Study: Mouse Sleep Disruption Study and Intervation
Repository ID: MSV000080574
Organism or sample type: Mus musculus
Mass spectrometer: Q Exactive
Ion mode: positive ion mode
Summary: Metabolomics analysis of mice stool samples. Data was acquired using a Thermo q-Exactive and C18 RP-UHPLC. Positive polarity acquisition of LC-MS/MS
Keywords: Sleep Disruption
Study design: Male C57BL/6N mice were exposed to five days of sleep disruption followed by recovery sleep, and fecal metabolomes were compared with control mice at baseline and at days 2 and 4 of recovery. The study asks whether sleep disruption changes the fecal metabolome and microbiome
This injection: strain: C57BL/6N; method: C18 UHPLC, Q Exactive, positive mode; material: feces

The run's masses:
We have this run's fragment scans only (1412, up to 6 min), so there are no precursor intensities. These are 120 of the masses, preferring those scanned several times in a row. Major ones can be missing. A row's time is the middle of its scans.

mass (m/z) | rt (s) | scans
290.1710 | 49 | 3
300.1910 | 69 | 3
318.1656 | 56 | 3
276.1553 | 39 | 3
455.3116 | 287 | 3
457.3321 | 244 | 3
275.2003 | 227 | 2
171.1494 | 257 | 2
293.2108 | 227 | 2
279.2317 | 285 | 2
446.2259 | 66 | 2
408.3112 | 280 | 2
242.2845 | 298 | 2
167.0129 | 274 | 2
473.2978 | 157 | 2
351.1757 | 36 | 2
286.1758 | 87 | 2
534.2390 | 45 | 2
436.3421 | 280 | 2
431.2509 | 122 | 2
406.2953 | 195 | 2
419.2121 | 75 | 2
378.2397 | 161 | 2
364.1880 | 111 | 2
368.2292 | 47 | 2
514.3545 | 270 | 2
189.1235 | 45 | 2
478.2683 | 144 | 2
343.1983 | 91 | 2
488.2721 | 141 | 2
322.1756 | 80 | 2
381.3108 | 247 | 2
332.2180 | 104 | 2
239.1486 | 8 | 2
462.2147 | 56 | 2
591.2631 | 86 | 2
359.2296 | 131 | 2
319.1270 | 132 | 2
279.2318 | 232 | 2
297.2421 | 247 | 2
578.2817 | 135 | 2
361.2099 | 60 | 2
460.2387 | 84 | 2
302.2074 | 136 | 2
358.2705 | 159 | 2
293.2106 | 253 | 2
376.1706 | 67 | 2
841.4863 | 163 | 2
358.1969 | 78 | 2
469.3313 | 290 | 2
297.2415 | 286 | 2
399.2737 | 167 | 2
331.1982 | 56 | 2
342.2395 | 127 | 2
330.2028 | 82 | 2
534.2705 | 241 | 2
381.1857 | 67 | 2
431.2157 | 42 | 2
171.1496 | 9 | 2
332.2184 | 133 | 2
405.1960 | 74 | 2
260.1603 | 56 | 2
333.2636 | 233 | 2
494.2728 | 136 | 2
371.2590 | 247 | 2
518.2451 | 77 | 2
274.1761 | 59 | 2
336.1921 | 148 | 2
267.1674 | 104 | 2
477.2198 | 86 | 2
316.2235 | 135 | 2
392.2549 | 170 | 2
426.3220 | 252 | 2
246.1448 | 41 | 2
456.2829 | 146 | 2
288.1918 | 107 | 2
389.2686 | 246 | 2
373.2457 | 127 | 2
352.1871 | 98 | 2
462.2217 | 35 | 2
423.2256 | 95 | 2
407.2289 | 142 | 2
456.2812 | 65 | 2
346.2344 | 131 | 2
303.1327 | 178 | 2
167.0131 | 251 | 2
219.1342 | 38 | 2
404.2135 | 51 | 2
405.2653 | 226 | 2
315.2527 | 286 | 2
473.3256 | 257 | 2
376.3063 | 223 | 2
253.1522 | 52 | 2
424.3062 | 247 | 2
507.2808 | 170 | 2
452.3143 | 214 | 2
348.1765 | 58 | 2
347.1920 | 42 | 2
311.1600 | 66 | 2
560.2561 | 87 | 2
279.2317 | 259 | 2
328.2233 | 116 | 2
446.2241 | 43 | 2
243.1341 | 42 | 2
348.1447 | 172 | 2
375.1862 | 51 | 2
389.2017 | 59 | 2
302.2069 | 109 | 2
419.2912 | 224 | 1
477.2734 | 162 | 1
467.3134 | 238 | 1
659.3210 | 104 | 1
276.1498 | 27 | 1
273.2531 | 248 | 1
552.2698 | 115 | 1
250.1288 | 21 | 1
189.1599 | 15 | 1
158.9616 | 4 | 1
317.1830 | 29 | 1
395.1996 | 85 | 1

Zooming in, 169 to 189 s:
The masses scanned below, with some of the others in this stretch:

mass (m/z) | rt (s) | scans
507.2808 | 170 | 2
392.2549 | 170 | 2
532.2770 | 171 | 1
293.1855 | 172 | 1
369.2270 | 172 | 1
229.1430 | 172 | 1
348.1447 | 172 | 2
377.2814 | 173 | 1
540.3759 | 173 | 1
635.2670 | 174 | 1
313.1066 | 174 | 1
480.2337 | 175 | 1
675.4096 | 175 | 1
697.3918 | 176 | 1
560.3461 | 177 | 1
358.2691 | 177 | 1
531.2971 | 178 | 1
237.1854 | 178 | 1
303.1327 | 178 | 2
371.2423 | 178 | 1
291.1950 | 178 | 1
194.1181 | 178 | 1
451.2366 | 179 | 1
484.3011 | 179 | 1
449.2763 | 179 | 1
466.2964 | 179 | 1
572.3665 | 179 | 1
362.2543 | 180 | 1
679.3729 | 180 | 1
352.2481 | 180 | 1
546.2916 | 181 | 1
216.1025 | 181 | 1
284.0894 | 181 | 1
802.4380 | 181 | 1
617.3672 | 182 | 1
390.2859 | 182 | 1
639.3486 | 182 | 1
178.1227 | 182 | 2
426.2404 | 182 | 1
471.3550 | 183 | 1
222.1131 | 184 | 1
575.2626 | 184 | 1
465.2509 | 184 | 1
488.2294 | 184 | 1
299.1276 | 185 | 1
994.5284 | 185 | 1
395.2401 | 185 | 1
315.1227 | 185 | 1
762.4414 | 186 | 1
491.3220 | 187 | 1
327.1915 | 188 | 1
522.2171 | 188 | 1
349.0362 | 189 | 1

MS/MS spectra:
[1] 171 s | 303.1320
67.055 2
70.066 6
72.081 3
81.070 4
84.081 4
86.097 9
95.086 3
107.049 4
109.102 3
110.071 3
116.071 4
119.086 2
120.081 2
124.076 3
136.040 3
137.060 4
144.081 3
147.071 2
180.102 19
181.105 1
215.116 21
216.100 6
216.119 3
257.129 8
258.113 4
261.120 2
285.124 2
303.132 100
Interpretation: Tentative formulas, best first: C16H19N2O4+, score 0.54. The first would be C16H18N2O4 as [M+H]+. If C16H19N2O4+: fragments: 285.124 C16H17N2O3+, 258.113 C15H16NO3+, 257.129 C15H17N2O2+, 180.102 C10H14NO2+, 144.081 C10H10N+, 137.060 C8H9O2+, 136.040 C7H6NO2+, 124.076 C7H10NO+, 119.086 C9H11+, 116.071 C5H10NO2+, 109.102 C8H13+, 107.049 C7H7O+, 95.086 C7H11+, 86.097 C5H12N+, 84.081 C5H10N+, 81.070 C6H9+, 72.081 C4H10N+, 70.066 C4H8N+, 67.055 C5H7+.

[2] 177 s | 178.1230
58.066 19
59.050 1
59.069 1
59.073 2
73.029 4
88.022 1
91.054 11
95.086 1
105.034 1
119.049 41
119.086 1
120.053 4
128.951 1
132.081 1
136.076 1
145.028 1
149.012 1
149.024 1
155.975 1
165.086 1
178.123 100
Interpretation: Composition C11H16NO+; not identified further.
Structure candidates for C11H16NO [M]+, most likely first: (3-formylphenyl)methyl-trimethylazanium, C[N+](C)(C)Cc1cccc(C=O)c1, p=34%; (2-formylphenyl)methyl-trimethylazanium, C[N+](C)(C)Cc1ccccc1C=O, p=27%; trimethyl(phenacyl)azanium, C[N+](C)(C)CC(=O)c1ccccc1, p=16%; (4-formylphenyl)methyl-trimethylazanium, C[N+](C)(C)Cc1ccc(C=O)cc1, p=4%; not listed, p=19%
Peaks: m/z 58.066 C3H8N+ (C8H8O lost); m/z 91.054 C7H7+ (C4H9NO lost); m/z 119.049 C8H7O+ (C3H9N lost); m/z 178.123 precursor

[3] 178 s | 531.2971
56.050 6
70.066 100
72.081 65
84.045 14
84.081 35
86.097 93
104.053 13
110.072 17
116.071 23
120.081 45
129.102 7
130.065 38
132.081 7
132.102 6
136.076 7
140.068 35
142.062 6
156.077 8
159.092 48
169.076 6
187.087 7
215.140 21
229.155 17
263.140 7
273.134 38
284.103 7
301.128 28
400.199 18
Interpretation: C26H39N6O6+; most likely C26H38N6O6 as [M+H]+. No structure assigned.
Structure candidates for C26H38N6O6 [M+H]+, most likely first: CCC(C)C(NC(=O)C(NC(=O)C(Cc1c[nH]c2ccccc12)NC(=O)C(N)CC(N)=O)C(C)C)C(=O)O (in silico), p=7%; CC(C)CC(NC(=O)C(NC(=O)C(Cc1c[nH]c2ccccc12)NC(=O)C(N)CC(N)=O)C(C)C)C(=O)O (in silico), p=4%; not listed, p=89%
Peaks: m/z 56.050 C3H6N+; m/z 70.066 C4H8N+; m/z 72.081 C4H10N+; m/z 84.045 C4H6NO+; m/z 84.081 C5H10N+; m/z 86.097 C5H12N+; m/z 110.072 C5H8N3+; m/z 116.071 C5H10NO2+; m/z 129.102 C6H13N2O+; m/z 130.065 C9H8N+; m/z 132.081 C9H10N+; m/z 132.102 C6H14NO2+; m/z 136.076 C8H10NO+; m/z 140.068 C5H8N4O+•; m/z 142.062 C5H8N3O2+; m/z 156.077 C6H10N3O2+; m/z 159.092 C10H11N2+; m/z 169.076 C11H9N2+; m/z 187.087 C11H11N2O+; m/z 215.140 C10H19N2O3+; m/z 229.155 C11H21N2O3+; m/z 263.140 C14H19N2O3+; m/z 284.103 C15H14N3O3+; m/z 400.199 C20H26N5O4+ (C6H13NO2 lost)

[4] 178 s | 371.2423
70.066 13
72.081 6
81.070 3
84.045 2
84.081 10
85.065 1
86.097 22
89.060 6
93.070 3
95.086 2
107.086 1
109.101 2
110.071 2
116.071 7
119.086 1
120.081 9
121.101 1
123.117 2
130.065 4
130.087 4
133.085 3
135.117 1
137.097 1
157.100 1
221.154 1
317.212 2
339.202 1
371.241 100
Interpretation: Low-mass fragments fit 135.117 C10H15+, 130.065 C9H8N+, 123.117 C9H15+, 121.101 C9H13+, 119.086 C9H11+, 116.071 C5H10NO2+, 109.101 C8H13+, 107.086 C8H11+, 95.086 C7H11+, 93.070 C7H9+, 89.060 C4H9O2+, 86.097 C5H12N+, 84.081 C5H10N+, 84.045 C4H6NO+, 81.070 C6H9+, 72.081 C4H10N+, 70.066 C4H8N+. Possible markers: 130.065 (indole methylene), 89.060 (polyethylene glycol unit), 86.097 (leucine or isoleucine immonium).

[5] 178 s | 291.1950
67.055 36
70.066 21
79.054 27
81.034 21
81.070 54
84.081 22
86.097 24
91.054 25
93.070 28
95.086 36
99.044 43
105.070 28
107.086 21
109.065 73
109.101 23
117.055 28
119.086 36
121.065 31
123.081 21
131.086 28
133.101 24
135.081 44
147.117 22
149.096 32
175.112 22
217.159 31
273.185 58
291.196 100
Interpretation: Mass differences fit H2O to 273.185. Low-mass fragments fit 147.117 C11H15+, 133.101 C10H13+, 131.086 C10H11+, 119.086 C9H11+, 117.055 C5H9O3+, 109.101 C8H13+, 107.086 C8H11+, 105.070 C8H9+, 95.086 C7H11+, 93.070 C7H9+, 91.054 C7H7+, 86.097 C5H12N+, 84.081 C5H10N+, 81.070 C6H9+, 79.054 C6H7+, 70.066 C4H8N+, 67.055 C5H7+. Possible markers: 91.054 (benzyl or tropylium), 86.097 (leucine or isoleucine immonium), 84.081 (lysine or pipecolate immonium).

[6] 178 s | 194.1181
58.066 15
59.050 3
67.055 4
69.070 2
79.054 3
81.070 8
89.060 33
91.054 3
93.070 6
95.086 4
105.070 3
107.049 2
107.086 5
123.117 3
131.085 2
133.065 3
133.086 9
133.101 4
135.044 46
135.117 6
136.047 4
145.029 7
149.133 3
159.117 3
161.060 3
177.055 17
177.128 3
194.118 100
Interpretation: Composition C11H16NO2+; not identified further.
Structure candidates for C11H16NO2 [M]+, most likely first: (4-carboxyphenyl)methyl-trimethylazanium, C[N+](C)(C)Cc1ccc(C(=O)O)cc1, p=15%; not listed, p=85%
Peaks: m/z 58.066 C3H8N+ (C8H8O2 lost); m/z 59.050 C3H7O+ (C8H9NO lost); m/z 67.055 C5H7+ (C6H9NO2 lost); m/z 69.070 C5H9+ (C6H7NO2 lost); m/z 79.054 C6H7+ (C5H9NO2 lost); m/z 81.070 C6H9+ (C5H7NO2 lost); m/z 91.054 C7H7+ (C4H9NO2 lost); m/z 93.070 C7H9+ (C4H7NO2 lost); m/z 95.086 C7H11+ (C4H5NO2 lost); m/z 105.070 C8H9+ (C3H7NO2 lost); m/z 107.049 C7H7O+ (C4H9NO lost); m/z 107.086 C8H11+ (C3H5NO2 lost); m/z 123.117 C9H15+ (C2HNO2 lost); m/z 131.085 C10H11+ (CH5NO2 lost); m/z 133.065 C9H9O+ (C2H7NO lost); m/z 133.101 C10H13+ (CH3NO2 lost); m/z 135.044 C8H7O2+ (C3H9N lost); m/z 135.117 C10H15+ (CHNO2 lost); m/z 194.118 precursor

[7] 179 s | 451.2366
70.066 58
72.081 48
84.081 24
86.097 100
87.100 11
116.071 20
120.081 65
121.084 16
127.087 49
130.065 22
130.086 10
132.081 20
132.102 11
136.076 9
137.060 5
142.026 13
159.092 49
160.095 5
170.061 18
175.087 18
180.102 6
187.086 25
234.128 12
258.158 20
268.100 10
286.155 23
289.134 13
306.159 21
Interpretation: Low-mass fragments fit 132.081 C9H10N+, 130.065 C9H8N+, 116.071 C5H10NO2+, 86.097 C5H12N+, 84.081 C5H10N+, 72.081 C4H10N+, 70.066 C4H8N+. Possible markers: 130.065 (indole methylene), 86.097 (leucine or isoleucine immonium), 84.081 (lysine or pipecolate immonium).

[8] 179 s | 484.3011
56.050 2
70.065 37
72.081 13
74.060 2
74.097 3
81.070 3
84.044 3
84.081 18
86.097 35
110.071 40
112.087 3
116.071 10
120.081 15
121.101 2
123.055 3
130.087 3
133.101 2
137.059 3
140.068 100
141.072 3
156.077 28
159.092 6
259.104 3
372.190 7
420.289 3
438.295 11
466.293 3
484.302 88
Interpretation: Best ion formula, uncertain: C24H42N3O7+. This scan alone may not settle the call.
Peaks: m/z 70.065 C4H8N+; m/z 72.081 C4H10N+; m/z 84.081 C5H10N+; m/z 86.097 C5H12N+; m/z 110.071 C5H8N3+; m/z 116.071 C5H10NO2+; m/z 156.077 C6H10N3O2+; m/z 159.092 C10H11N2+; m/z 438.295 C23H40N3O5+ (CH2O2 lost); m/z 484.302 precursor

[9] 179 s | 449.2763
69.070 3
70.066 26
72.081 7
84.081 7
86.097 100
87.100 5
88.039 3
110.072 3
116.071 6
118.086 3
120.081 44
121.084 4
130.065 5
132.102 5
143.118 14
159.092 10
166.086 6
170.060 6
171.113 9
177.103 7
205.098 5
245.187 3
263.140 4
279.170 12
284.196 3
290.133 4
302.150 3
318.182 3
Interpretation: C23H37N4O5+; most likely C23H36N4O5 as [M+H]+. No structure assigned.
Peaks: m/z 70.066 C4H8N+; m/z 72.081 C4H10N+; m/z 84.081 C5H10N+; m/z 86.097 C5H12N+; m/z 116.071 C5H10NO2+; m/z 130.065 C9H8N+; m/z 132.102 C6H14NO2+; m/z 143.118 C7H15N2O+; m/z 159.092 C10H11N2+; m/z 166.086 C9H12NO2+; m/z 170.060 C11H8NO+; m/z 171.113 C8H15N2O2+; m/z 177.103 C10H13N2O+; m/z 205.098 C11H13N2O2+; m/z 263.140 C14H19N2O3+ (C9H18N2O2 lost); m/z 279.170 C15H23N2O3+ (C8H14N2O2 lost)

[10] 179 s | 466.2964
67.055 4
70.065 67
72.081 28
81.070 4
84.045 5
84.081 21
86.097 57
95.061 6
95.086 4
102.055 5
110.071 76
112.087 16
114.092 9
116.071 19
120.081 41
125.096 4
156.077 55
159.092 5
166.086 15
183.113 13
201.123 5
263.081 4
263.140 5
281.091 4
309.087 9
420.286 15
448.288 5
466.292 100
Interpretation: Low-mass fragments fit 116.071 C5H10NO2+, 102.055 C4H8NO2+, 95.086 C7H11+, 95.061 C5H7N2+, 86.097 C5H12N+, 84.081 C5H10N+, 84.045 C4H6NO+, 81.070 C6H9+, 72.081 C4H10N+, 70.065 C4H8N+, 67.055 C5H7+. Possible markers: 86.097 (leucine or isoleucine immonium), 84.081 (lysine or pipecolate immonium), 70.065 (proline immonium).

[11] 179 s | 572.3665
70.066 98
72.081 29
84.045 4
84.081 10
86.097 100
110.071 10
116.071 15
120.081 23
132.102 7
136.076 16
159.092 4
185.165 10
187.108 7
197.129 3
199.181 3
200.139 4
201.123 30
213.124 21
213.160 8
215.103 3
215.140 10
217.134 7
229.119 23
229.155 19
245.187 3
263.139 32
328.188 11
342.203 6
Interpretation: Low-mass fragments fit 116.071 C5H10NO2+, 86.097 C5H12N+, 84.081 C5H10N+, 72.081 C4H10N+, 70.066 C4H8N+. Possible markers: 86.097 (leucine or isoleucine immonium), 70.066 (proline immonium).

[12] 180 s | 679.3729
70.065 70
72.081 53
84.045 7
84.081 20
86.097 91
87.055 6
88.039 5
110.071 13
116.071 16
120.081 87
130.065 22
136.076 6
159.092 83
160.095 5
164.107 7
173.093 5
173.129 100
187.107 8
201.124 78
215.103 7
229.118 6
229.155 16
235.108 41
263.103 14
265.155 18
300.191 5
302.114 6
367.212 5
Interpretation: Low-mass fragments fit 159.092 C10H11N2+, 130.065 C9H8N+, 116.071 C5H10NO2+, 88.039 C3H6NO2+, 87.055 C3H7N2O+, 86.097 C5H12N+, 84.081 C5H10N+, 84.045 C4H6NO+, 72.081 C4H10N+, 70.065 C4H8N+. Possible markers: 159.092 (tryptophan immonium), 130.065 (indole methylene), 86.097 (leucine or isoleucine immonium).

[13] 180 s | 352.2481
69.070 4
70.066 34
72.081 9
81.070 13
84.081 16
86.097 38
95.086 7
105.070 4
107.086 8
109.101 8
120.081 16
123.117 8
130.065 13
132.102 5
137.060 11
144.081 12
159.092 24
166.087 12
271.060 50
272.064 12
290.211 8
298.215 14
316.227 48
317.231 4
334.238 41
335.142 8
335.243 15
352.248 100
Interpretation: C20H34NO4+; most likely C20H33NO4 as [M+H]+. No structure assigned.
Peaks: m/z 69.070 C5H9+; m/z 70.066 C4H8N+; m/z 72.081 C4H10N+; m/z 81.070 C6H9+; m/z 84.081 C5H10N+; m/z 86.097 C5H12N+; m/z 95.086 C7H11+; m/z 105.070 C8H9+; m/z 107.086 C8H11+; m/z 109.101 C8H13+; m/z 123.117 C9H15+; m/z 130.065 C9H8N+; m/z 132.102 C6H14NO2+; m/z 137.060 C8H9O2+; m/z 144.081 C10H10N+; m/z 166.087 C9H12NO2+ (C11H22O2 lost); m/z 290.211 C18H28NO2+ (C2H6O2 lost); m/z 298.215 C20H28NO+ (3 H2O lost); m/z 316.227 C20H30NO2+ (2 H2O lost); m/z 334.238 C20H32NO3+ (H2O lost); m/z 352.248 precursor

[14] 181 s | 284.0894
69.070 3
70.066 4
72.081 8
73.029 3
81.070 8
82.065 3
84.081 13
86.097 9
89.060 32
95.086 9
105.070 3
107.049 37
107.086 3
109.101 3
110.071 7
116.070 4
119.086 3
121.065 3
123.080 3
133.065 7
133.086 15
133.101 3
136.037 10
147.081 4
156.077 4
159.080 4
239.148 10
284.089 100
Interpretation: Best ion formula, uncertain: C14H15NNaO4+.
Structure candidates for C14H15NO4 [M+Na]+, most likely first: O=C(CCc1ccc(O)cc1)N1CCC2OC2C1=O (in silico), p=12%; not listed, p=88%
Peaks: m/z 69.070 C5H9+; m/z 70.066 C4H8N+; m/z 72.081 C4H10N+; m/z 73.029 C3H5O2+; m/z 81.070 C6H9+; m/z 82.065 C5H8N+; m/z 84.081 C5H10N+; m/z 95.086 C7H11+ (C7H4NNaO4 lost); m/z 105.070 C8H9+ (C6H6NNaO4 lost); m/z 107.049 C7H7O+ (C7H8NNaO3 lost); m/z 107.086 C8H11+ (C6H4NNaO4 lost); m/z 109.101 C8H13+ (C6H2NNaO4 lost); m/z 116.070 C5H10NO2+ (C9H5NaO2 lost); m/z 119.086 C9H11+ (C5H4NNaO4 lost); m/z 121.065 C8H9O+ (C6H6NNaO3 lost); m/z 123.080 C8H11O+ (C6H4NNaO3 lost); m/z 133.065 C9H9O+ (C5H6NNaO3 lost); m/z 133.101 C10H13+ (C4H2NNaO4 lost); m/z 136.037 C5H7NNaO2+ (C9H8O2 lost); m/z 147.081 C10H11O+ (C4H4NNaO3 lost); m/z 159.080 C11H11O+ (C3H4NNaO3 lost); m/z 284.089 precursor

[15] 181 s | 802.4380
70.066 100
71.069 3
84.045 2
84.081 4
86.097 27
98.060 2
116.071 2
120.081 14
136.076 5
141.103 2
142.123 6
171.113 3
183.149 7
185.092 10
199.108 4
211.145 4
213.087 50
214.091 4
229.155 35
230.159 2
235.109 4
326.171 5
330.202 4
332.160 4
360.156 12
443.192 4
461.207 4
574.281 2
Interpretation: Low-mass fragments fit 86.097 C5H12N+, 70.066 C4H8N+. Possible markers: 86.097 (leucine or isoleucine immonium), 70.066 (proline immonium).

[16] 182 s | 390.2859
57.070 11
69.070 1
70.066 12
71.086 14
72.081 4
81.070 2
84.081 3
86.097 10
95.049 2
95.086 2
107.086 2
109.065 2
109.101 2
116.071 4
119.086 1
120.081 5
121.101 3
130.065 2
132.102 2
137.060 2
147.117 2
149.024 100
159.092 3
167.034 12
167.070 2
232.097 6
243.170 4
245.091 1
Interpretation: Low-mass fragments fit 86.097 C5H12N+, 71.086 C5H11+, 70.066 C4H8N+, 57.070 C4H9+.

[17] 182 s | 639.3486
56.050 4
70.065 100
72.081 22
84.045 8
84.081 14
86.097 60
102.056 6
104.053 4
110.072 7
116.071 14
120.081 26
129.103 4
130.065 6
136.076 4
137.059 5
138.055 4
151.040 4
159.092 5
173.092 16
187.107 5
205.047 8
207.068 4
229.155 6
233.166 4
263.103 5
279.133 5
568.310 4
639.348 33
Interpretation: C31H48N6NaO7+; most likely C31H48N6O7 as [M+Na]+. No structure assigned. This ion alone may not settle the call.
Peaks: m/z 70.065 C4H8N+; m/z 72.081 C4H10N+; m/z 84.045 C4H6NO+; m/z 84.081 C5H10N+; m/z 86.097 C5H12N+; m/z 102.056 C4H8NO2+; m/z 110.072 C5H8N3+; m/z 116.071 C5H10NO2+; m/z 129.103 C6H13N2O+; m/z 130.065 C9H8N+; m/z 136.076 C8H10NO+; m/z 137.059 C8H9O2+; m/z 159.092 C10H11N2+; m/z 173.092 C7H13N2O3+; m/z 187.107 C8H15N2O3+; m/z 233.166 C14H21N2O+; m/z 639.348 precursor

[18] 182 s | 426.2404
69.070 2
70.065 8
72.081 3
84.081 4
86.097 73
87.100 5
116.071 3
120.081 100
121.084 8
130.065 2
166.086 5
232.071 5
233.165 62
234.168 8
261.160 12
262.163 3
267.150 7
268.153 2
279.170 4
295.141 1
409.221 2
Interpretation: C24H32N3O4+; most likely C24H31N3O4 as [M+H]+. No structure assigned. Likely class: Polypeptides.
Structure candidates for C24H31N3O4 [M+H]+, most likely first: Phe-Leu-Phe, CC(C)CC(NC(=O)C(N)Cc1ccccc1)C(=O)NC(Cc1ccccc1)C(=O)O, p=25%; Leu-Phe-Phe, CC(C)CC(N)C(=O)NC(Cc1ccccc1)C(=O)NC(Cc1ccccc1)C(=O)O, p=14%; Phe-Phe-Leu, CC(C)CC(NC(=O)C(Cc1ccccc1)NC(=O)C(N)Cc1ccccc1)C(=O)O, p=4%; Phe-Ile-Phe, CCC(C)C(NC(=O)C(N)Cc1ccccc1)C(=O)NC(Cc1ccccc1)C(=O)O, p=3%; not listed, p=54%
Peaks: m/z 70.065 C4H8N+; m/z 84.081 C5H10N+; m/z 86.097 C5H12N+; m/z 166.086 C9H12NO2+; m/z 232.071 C11H10N3O3+ (C13H22O lost); m/z 233.165 C14H21N2O+ (C10H11NO3 lost); m/z 261.160 C15H21N2O2+ (C9H11NO2 lost); m/z 267.150 C17H19N2O+ (C7H13NO3 lost); m/z 279.170 C15H23N2O3+ (C9H9NO lost)

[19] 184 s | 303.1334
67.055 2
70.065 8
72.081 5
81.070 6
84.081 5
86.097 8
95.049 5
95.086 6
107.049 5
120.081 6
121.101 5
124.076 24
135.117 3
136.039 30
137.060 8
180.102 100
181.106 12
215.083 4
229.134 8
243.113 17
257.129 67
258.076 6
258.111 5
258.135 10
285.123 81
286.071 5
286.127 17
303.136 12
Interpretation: Composition C16H19N2O4+; not identified further.
Peaks: m/z 70.065 C4H8N+; m/z 72.081 C4H10N+; m/z 81.070 C6H9+; m/z 84.081 C5H10N+; m/z 86.097 C5H12N+; m/z 95.049 C6H7O+; m/z 95.086 C7H11+; m/z 107.049 C7H7O+ (C9H12N2O3 lost); m/z 121.101 C9H13+ (C7H6N2O4 lost); m/z 124.076 C7H10NO+ (C9H9NO3 lost); m/z 136.039 C7H6NO2+ (C9H13NO2 lost); m/z 137.060 C8H9O2+ (C8H10N2O2 lost); m/z 180.102 C10H14NO2+ (C6H5NO2 lost); m/z 215.083 C12H11N2O2+ (C4H8O2 lost); m/z 229.134 C14H17N2O+ (C2H2O3 lost); m/z 243.113 C14H15N2O2+ (C2H4O2 lost); m/z 257.129 C15H17N2O2+ (CH2O2 lost); m/z 258.076 C14H12NO4+ (C2H7N lost); m/z 285.123 C16H17N2O3+ (H2O lost); m/z 303.136 precursor

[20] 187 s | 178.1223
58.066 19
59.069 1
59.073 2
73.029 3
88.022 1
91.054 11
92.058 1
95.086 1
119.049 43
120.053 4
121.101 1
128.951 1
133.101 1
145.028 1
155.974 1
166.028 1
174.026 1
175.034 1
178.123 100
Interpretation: Composition C11H16NO+; not identified further. Likely class: Benzene and substituted derivatives.
Structure candidates for C11H16NO [M]+, most likely first: (3-formylphenyl)methyl-trimethylazanium, C[N+](C)(C)Cc1cccc(C=O)c1, p=18%; (2-formylphenyl)methyl-trimethylazanium, C[N+](C)(C)Cc1ccccc1C=O, p=18%; trimethyl(phenacyl)azanium, C[N+](C)(C)CC(=O)c1ccccc1, p=16%; (4-formylphenyl)methyl-trimethylazanium, C[N+](C)(C)Cc1ccc(C=O)cc1, p=4%; not listed, p=44%
Peaks: m/z 58.066 C3H8N+ (C8H8O lost); m/z 91.054 C7H7+ (C4H9NO lost); m/z 119.049 C8H7O+ (C3H9N lost); m/z 178.123 precursor

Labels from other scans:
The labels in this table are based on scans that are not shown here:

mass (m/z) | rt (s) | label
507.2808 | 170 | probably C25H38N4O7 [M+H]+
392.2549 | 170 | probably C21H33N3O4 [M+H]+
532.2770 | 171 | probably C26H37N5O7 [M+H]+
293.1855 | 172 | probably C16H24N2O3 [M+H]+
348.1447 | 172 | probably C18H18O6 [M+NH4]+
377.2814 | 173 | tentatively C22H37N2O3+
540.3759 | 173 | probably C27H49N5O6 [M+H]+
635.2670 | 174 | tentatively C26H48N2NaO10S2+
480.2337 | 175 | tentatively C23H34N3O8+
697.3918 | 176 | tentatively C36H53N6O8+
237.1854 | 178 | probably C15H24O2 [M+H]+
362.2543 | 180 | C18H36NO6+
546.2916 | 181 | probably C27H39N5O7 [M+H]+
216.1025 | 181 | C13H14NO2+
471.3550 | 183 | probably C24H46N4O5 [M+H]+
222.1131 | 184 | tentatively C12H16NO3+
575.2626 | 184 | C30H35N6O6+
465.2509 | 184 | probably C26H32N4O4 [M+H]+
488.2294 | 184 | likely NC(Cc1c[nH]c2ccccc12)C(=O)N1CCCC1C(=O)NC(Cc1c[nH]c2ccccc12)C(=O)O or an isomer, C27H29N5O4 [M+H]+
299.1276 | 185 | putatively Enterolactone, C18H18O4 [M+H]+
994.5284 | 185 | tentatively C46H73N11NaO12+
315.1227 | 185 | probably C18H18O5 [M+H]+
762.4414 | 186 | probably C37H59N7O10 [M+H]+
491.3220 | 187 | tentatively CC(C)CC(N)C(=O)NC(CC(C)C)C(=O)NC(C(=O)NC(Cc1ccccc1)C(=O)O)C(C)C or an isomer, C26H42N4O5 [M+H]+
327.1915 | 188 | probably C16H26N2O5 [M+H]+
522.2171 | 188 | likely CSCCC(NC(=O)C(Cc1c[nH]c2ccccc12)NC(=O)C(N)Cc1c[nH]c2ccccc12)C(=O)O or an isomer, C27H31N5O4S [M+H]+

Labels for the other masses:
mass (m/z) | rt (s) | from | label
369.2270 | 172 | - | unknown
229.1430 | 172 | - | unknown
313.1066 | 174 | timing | probably [M+H-H2O]+ of the molecule that gives 348.1447 (C18H18O6)
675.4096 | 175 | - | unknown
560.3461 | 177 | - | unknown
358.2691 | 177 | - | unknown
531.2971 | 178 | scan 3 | probably C26H38N6O6 [M+H]+
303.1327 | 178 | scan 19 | C16H19N2O4+
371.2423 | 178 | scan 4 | unknown
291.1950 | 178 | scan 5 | unknown
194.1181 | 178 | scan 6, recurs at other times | C11H16NO2+ (perhaps background, or a peak's tail)
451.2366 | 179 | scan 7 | unknown
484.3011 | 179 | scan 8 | tentatively C24H42N3O7+
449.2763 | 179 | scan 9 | probably C23H36N4O5 [M+H]+
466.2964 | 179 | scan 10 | unknown
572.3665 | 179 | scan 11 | unknown
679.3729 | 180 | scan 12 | unknown
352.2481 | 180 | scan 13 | probably C20H33NO4 [M+H]+
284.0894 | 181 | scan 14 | tentatively C14H15NNaO4+
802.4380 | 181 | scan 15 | unknown
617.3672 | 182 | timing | probably [M+H]+ of the molecule that gives 639.3486 (C31H48N6O7)
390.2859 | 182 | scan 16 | unknown
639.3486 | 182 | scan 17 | probably C31H48N6O7 [M+Na]+
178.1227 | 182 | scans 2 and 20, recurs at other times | C11H16NO+ (perhaps background, or a peak's tail)
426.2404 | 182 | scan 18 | probably C24H31N3O4 [M+H]+
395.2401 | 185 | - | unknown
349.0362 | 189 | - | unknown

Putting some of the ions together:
- At 172 s, 2 masses probably come from one molecule, C18H18O6: 348.1447 [M+NH4]+ and 313.1066 [M+H-H2O]+.
- At 182 s, 2 masses probably come from one molecule, C31H48N6O7: 639.3486 [M+Na]+ and 617.3672 [M+H]+.